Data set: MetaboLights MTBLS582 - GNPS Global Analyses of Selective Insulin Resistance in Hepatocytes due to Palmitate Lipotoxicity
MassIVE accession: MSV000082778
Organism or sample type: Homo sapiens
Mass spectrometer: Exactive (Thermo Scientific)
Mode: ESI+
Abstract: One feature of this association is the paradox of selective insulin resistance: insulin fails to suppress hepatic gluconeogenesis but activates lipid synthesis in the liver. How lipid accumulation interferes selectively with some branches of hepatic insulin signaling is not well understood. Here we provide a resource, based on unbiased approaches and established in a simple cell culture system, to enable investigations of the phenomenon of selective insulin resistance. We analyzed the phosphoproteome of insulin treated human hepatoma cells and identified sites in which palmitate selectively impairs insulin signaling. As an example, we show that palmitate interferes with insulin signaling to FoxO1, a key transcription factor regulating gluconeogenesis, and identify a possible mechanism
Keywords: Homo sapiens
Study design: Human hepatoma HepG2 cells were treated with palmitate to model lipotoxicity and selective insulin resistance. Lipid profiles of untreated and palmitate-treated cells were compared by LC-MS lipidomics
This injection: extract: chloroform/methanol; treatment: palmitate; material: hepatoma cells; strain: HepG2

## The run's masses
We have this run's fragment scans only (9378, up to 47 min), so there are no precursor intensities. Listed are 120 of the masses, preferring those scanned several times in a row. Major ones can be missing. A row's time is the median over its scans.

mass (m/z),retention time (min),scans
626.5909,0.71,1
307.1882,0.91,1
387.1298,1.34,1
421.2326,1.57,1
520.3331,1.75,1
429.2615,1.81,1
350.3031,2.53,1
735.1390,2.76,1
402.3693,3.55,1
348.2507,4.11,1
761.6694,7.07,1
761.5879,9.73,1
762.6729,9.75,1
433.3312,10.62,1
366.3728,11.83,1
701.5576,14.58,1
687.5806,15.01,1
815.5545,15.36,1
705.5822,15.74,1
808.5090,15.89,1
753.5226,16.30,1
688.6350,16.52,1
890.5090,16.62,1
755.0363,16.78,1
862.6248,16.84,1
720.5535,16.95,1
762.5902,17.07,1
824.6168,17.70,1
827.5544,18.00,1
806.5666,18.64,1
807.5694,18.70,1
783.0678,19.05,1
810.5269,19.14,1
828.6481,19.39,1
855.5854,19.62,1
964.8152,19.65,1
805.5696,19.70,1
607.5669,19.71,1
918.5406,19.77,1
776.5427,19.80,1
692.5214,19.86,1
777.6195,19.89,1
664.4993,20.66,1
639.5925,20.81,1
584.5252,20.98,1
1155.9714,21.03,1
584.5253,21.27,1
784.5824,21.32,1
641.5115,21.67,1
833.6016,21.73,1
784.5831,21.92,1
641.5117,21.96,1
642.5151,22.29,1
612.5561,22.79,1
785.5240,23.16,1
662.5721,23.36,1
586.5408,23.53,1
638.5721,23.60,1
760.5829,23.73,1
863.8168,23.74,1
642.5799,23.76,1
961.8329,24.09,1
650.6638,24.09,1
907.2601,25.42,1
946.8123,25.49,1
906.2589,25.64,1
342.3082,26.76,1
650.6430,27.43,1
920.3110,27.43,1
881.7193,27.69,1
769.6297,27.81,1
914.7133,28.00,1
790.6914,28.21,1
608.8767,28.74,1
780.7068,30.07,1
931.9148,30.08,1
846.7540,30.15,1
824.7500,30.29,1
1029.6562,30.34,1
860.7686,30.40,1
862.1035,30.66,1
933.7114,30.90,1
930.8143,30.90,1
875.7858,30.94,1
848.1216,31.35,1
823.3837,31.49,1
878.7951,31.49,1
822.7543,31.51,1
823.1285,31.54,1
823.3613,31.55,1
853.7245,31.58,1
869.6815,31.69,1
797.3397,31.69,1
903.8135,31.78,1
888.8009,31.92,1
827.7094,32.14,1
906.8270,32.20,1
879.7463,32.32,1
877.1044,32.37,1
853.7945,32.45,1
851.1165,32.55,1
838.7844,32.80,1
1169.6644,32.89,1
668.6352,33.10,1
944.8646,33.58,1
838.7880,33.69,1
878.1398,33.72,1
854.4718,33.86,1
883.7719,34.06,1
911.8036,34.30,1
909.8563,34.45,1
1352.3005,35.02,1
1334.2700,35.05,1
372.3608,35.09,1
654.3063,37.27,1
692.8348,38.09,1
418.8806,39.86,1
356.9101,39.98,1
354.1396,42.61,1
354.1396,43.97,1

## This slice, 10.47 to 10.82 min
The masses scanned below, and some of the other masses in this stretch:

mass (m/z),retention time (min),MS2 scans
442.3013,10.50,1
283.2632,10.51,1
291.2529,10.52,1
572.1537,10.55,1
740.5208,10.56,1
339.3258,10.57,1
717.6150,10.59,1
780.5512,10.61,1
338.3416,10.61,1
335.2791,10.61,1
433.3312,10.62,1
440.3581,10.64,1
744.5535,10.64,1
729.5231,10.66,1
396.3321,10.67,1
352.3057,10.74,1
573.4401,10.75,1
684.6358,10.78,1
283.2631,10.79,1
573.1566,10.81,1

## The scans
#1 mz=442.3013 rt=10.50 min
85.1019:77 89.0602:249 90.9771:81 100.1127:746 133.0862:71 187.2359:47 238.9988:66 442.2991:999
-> Tentative formulas, best first: C20H44NO9+ 0.85. Assuming C20H44NO9+: peaks explained: 133.0862 C6H13O3+, 89.0602 C4H9O2+, 85.1019 C6H13+.

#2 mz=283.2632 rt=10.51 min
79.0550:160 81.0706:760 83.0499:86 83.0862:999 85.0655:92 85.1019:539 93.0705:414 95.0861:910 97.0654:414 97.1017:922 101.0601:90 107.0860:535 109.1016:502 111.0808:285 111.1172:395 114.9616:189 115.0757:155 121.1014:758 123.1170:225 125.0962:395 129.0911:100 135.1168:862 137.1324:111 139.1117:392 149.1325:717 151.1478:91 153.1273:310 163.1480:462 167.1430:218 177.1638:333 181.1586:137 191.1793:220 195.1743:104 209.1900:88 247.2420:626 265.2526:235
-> Ion formula C18H35O2+; adduct and structure open. Estimated probability 1.00.
Assigned peaks:
- 79.0550 C6H7+
- 81.0706 C6H9+
- 83.0499 C5H7O+
- 83.0862 C6H11+
- 85.0655 C5H9O+
- 85.1019 C6H13+
- 93.0705 C7H9+
- 95.0861 C7H11+
- 97.0654 C6H9O+
- 97.1017 C7H13+
- 101.0601 C5H9O2+
- 107.0860 C8H11+
- 109.1016 C8H13+
- 111.0808 C7H11O+
- 111.1172 C8H15+
- 115.0757 C6H11O2+
- 121.1014 C9H13+
- 123.1170 C9H15+
- 125.0962 C8H13O+
- 129.0911 C7H13O2+
- 135.1168 C10H15+
- 137.1324 C10H17+
- 139.1117 C9H15O+
- 149.1325 C11H17+
- 151.1478 C11H19+
- 153.1273 C10H17O+
- 167.1430 C11H19O+
- 181.1586 C12H21O+
- 195.1743 C13H23O+ loss of C5H12O
- 209.1900 C14H25O+ loss of C4H10O

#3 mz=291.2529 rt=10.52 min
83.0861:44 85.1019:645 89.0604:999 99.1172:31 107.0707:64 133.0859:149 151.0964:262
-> Likely formula C16H34O4 ([M+H]+, ion C16H35O4+). Estimated probability 1.00. Class: Organooxygen compounds.
Assigned peaks:
- 83.0861 C6H11+
- 85.1019 C6H13+
- 107.0707 C4H11O3+
- 151.0964 C6H15O4+

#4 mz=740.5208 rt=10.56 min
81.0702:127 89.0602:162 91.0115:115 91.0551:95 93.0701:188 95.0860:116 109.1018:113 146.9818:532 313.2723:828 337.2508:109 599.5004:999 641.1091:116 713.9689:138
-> Ion formula C41H75NO8P+; adduct and structure open.

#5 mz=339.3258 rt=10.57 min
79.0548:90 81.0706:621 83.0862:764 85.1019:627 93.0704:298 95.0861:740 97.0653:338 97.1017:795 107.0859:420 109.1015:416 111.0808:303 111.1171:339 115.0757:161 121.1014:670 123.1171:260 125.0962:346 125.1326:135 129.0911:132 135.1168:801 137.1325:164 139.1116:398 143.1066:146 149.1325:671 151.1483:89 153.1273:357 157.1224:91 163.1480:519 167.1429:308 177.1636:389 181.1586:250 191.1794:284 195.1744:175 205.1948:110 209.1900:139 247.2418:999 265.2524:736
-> Ion formula C22H43O2+; adduct and structure open. Estimated probability 1.00.
Assigned peaks:
- 79.0548 C6H7+
- 81.0706 C6H9+
- 83.0862 C6H11+
- 85.1019 C6H13+
- 93.0704 C7H9+
- 95.0861 C7H11+
- 97.0653 C6H9O+
- 97.1017 C7H13+
- 107.0859 C8H11+
- 109.1015 C8H13+
- 111.0808 C7H11O+
- 111.1171 C8H15+
- 115.0757 C6H11O2+
- 121.1014 C9H13+
- 123.1171 C9H15+
- 125.0962 C8H13O+
- 125.1326 C9H17+
- 129.0911 C7H13O2+
- 135.1168 C10H15+
- 137.1325 C10H17+
- 139.1116 C9H15O+
- 143.1066 C8H15O2+
- 149.1325 C11H17+
- 151.1483 C11H19+
- 153.1273 C10H17O+
- 157.1224 C9H17O2+
- 163.1480 C12H19+
- 167.1429 C11H19O+
- 177.1636 C13H21+
- 181.1586 C12H21O+
- 195.1744 C13H23O+
- 209.1900 C14H25O+

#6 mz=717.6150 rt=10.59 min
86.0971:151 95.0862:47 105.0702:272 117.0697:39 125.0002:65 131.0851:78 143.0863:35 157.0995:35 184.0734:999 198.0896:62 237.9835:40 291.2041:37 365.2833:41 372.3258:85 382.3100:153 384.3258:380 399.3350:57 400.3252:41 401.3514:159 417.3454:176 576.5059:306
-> Fragments with one fitting formula: 105.0702 C8H9+, 86.0971 C5H12N+.

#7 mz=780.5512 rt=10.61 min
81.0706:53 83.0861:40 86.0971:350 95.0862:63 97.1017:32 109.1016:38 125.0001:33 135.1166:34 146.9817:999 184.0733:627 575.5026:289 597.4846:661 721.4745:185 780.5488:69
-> Ion formula C42H80NNaO8P+; adduct and structure open. Estimated probability 0.99.
Assigned peaks:
- 81.0706 C6H9+
- 86.0971 C5H12N+
- 95.0862 C7H11+
- 146.9817 C2H5NaO4P+
- 575.5026 C35H68NaO4+
- 780.5488 C42H80NNaO8P+ precursor

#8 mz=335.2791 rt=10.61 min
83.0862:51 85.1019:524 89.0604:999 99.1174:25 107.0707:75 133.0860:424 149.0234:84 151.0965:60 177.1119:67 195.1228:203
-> Likely formula C18H38O5 ([M+H]+, ion C18H39O5+). Estimated probability 0.98.
Assigned peaks:
- 83.0862 C6H11+
- 85.1019 C6H13+
- 107.0707 C4H11O3+
- 151.0965 C6H15O4+
- 195.1228 C8H19O5+

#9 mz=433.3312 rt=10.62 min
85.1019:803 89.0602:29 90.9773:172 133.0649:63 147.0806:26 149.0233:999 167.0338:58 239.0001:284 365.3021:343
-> Likely formula C27H44O4 ([M+H]+, ion C27H45O4+). Estimated probability 0.94.
Assigned peaks:
- 85.1019 C6H13+
- 133.0649 C9H9O+
- 149.0233 C8H5O3+
- 167.0338 C8H7O4+

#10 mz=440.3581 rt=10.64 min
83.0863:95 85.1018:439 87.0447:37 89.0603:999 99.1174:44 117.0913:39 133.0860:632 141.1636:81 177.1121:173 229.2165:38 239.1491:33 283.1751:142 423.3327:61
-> Likely formula C22H46O7 ([M+NH4]+, ion C22H50NO7+). Estimated probability 0.99.
Possible structures for C22H46O7 [M+NH4]+ (probability):
- CCCCCCCCCCOCCOCCOCCOCCOCCOCCO, p=45%
- CC(C)CCCCCCCOCCOCCOCCOCCOCCOCCO, p=6%
- something else, p=49%
Assigned peaks:
- 83.0863 C6H11+
- 85.1018 C6H13+
- 89.0603 C4H9O2+
- 99.1174 C7H15+
- 133.0860 C6H13O3+
- 141.1636 C10H21+
- 177.1121 C8H17O4+
- 423.3327 C22H47O7+ loss of NH3

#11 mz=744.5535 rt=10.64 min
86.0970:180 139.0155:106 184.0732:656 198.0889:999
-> Ion formula C41H79NO8P+; adduct and structure open. Estimated probability 0.97.
Assigned peaks:
- 86.0970 C5H12N+
- 139.0155 C3H8O4P+
- 184.0732 C5H15NO4P+
- 198.0889 C6H17NO4P+

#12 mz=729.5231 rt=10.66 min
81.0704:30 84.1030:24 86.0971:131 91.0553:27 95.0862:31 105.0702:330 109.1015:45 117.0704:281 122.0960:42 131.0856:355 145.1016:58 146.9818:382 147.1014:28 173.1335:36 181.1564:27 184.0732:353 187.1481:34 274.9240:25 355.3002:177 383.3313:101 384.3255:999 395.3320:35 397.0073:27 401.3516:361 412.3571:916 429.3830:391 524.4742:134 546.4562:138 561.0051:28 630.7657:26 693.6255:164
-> Fragments with one fitting formula: 145.1016 C11H13+, 131.0856 C10H11+, 117.0704 C9H9+, 105.0702 C8H9+, 86.0971 C5H12N+.

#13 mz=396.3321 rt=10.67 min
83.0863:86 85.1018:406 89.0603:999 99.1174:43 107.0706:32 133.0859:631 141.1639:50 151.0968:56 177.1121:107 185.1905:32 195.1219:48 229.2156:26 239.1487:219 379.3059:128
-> Likely formula C20H42O6 ([M+NH4]+, ion C20H46NO6+). Estimated probability 0.97.
Possible structures for C20H42O6 [M+NH4]+ (probability):
- 2-[2-[2-[2-(2-decoxyethoxy)ethoxy]ethoxy]ethoxy]ethanol, CCCCCCCCCCOCCOCCOCCOCCOCCO, p=52%
- CCCCC(C)CCCCOCCOCCOCCOCCOCCO, p=6%
- CCCCCCC(C)CCOCCOCCOCCOCCOCCO, p=5%
- CC(C)CCCCCCCOCCOCCOCCOCCOCCO, p=4%
- CCCCCC(C)CCCOCCOCCOCCOCCOCCO, p=4%
- something else, p=29%
Assigned peaks:
- 83.0863 C6H11+
- 85.1018 C6H13+
- 89.0603 C4H9O2+
- 99.1174 C7H15+
- 133.0859 C6H13O3+
- 141.1639 C10H21+
- 151.0968 C6H15O4+
- 177.1121 C8H17O4+
- 379.3059 C20H43O6+ loss of NH3

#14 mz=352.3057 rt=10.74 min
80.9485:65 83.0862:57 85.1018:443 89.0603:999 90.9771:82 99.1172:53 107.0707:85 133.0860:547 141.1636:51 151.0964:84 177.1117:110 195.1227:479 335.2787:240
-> Likely formula C18H38O5 ([M+NH4]+, ion C18H42NO5+). Estimated probability 0.99. Class: Organooxygen compounds.
Possible structures for C18H38O5 [M+NH4]+ (probability):
- 2-[2-[2-(2-decoxyethoxy)ethoxy]ethoxy]ethanol, CCCCCCCCCCOCCOCCOCCOCCO, p=20%
- 2-[2-[2-[2-(8-methylnonoxy)ethoxy]ethoxy]ethoxy]ethanol, CC(C)CCCCCCCOCCOCCOCCOCCO, p=5%
- something else, p=75%
Assigned peaks:
- 83.0862 C6H11+
- 85.1018 C6H13+
- 99.1172 C7H15+
- 107.0707 C4H11O3+
- 141.1636 C10H21+
- 151.0964 C6H15O4+
- 195.1227 C8H19O5+

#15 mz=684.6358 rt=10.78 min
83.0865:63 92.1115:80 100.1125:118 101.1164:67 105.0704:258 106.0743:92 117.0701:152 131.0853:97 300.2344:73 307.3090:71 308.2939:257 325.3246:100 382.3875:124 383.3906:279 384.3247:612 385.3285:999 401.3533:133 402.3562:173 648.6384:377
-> Fragments with one fitting formula: 117.0701 C9H9+, 105.0704 C8H9+, 100.1125 C6H14N+.

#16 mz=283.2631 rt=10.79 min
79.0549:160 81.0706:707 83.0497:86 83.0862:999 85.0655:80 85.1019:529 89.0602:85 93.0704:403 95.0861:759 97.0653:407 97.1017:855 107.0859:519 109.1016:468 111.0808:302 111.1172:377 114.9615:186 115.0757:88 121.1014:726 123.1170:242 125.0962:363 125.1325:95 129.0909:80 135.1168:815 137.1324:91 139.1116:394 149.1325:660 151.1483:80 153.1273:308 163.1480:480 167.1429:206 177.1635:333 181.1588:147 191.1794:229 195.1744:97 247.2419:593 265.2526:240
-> Ion formula C18H35O2+; adduct and structure open. Estimated probability 1.00.
Assigned peaks:
- 79.0549 C6H7+
- 81.0706 C6H9+
- 83.0497 C5H7O+
- 83.0862 C6H11+
- 85.0655 C5H9O+
- 85.1019 C6H13+
- 93.0704 C7H9+
- 95.0861 C7H11+
- 97.0653 C6H9O+
- 97.1017 C7H13+
- 107.0859 C8H11+
- 109.1016 C8H13+
- 111.0808 C7H11O+
- 111.1172 C8H15+
- 115.0757 C6H11O2+
- 121.1014 C9H13+
- 123.1170 C9H15+
- 125.0962 C8H13O+
- 125.1325 C9H17+
- 129.0909 C7H13O2+
- 135.1168 C10H15+
- 137.1324 C10H17+
- 139.1116 C9H15O+
- 149.1325 C11H17+
- 151.1483 C11H19+
- 153.1273 C10H17O+
- 167.1429 C11H19O+
- 181.1588 C12H21O+
- 195.1744 C13H23O+ loss of C5H12O

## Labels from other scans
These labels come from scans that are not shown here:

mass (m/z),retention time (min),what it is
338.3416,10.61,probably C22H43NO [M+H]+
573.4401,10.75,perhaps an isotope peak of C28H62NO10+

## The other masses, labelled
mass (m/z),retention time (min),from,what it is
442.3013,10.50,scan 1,not assigned
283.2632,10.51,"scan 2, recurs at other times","C18H35O2+ (perhaps background, or a peak's tail)"
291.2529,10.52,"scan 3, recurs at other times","probably C16H34O4 [M+H]+ (perhaps background, or a peak's tail)"
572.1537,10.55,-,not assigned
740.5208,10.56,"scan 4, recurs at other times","probably C41H75NO8P+ (perhaps background, or a peak's tail)"
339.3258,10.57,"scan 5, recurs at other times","C22H43O2+ (perhaps background, or a peak's tail)"
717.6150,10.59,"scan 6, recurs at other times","not assigned (perhaps background, or a peak's tail)"
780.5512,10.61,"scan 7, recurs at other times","C42H80NNaO8P+ (perhaps background, or a peak's tail)"
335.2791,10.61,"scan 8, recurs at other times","probably C18H38O5 [M+H]+ (perhaps background, or a peak's tail)"
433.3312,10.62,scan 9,probably C27H44O4 [M+H]+
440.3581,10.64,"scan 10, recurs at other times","probably C22H46O7 [M+NH4]+ (perhaps background, or a peak's tail)"
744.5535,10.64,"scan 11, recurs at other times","C41H79NO8P+ (perhaps background, or a peak's tail)"
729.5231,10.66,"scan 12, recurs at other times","not assigned (perhaps background, or a peak's tail)"
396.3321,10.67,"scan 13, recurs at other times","probably C20H42O6 [M+NH4]+ (perhaps background, or a peak's tail)"
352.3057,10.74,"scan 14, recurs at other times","probably C18H38O5 [M+NH4]+ (perhaps background, or a peak's tail)"
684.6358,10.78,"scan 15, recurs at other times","not assigned (perhaps background, or a peak's tail)"
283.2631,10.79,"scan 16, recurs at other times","C18H35O2+ (perhaps background, or a peak's tail)"
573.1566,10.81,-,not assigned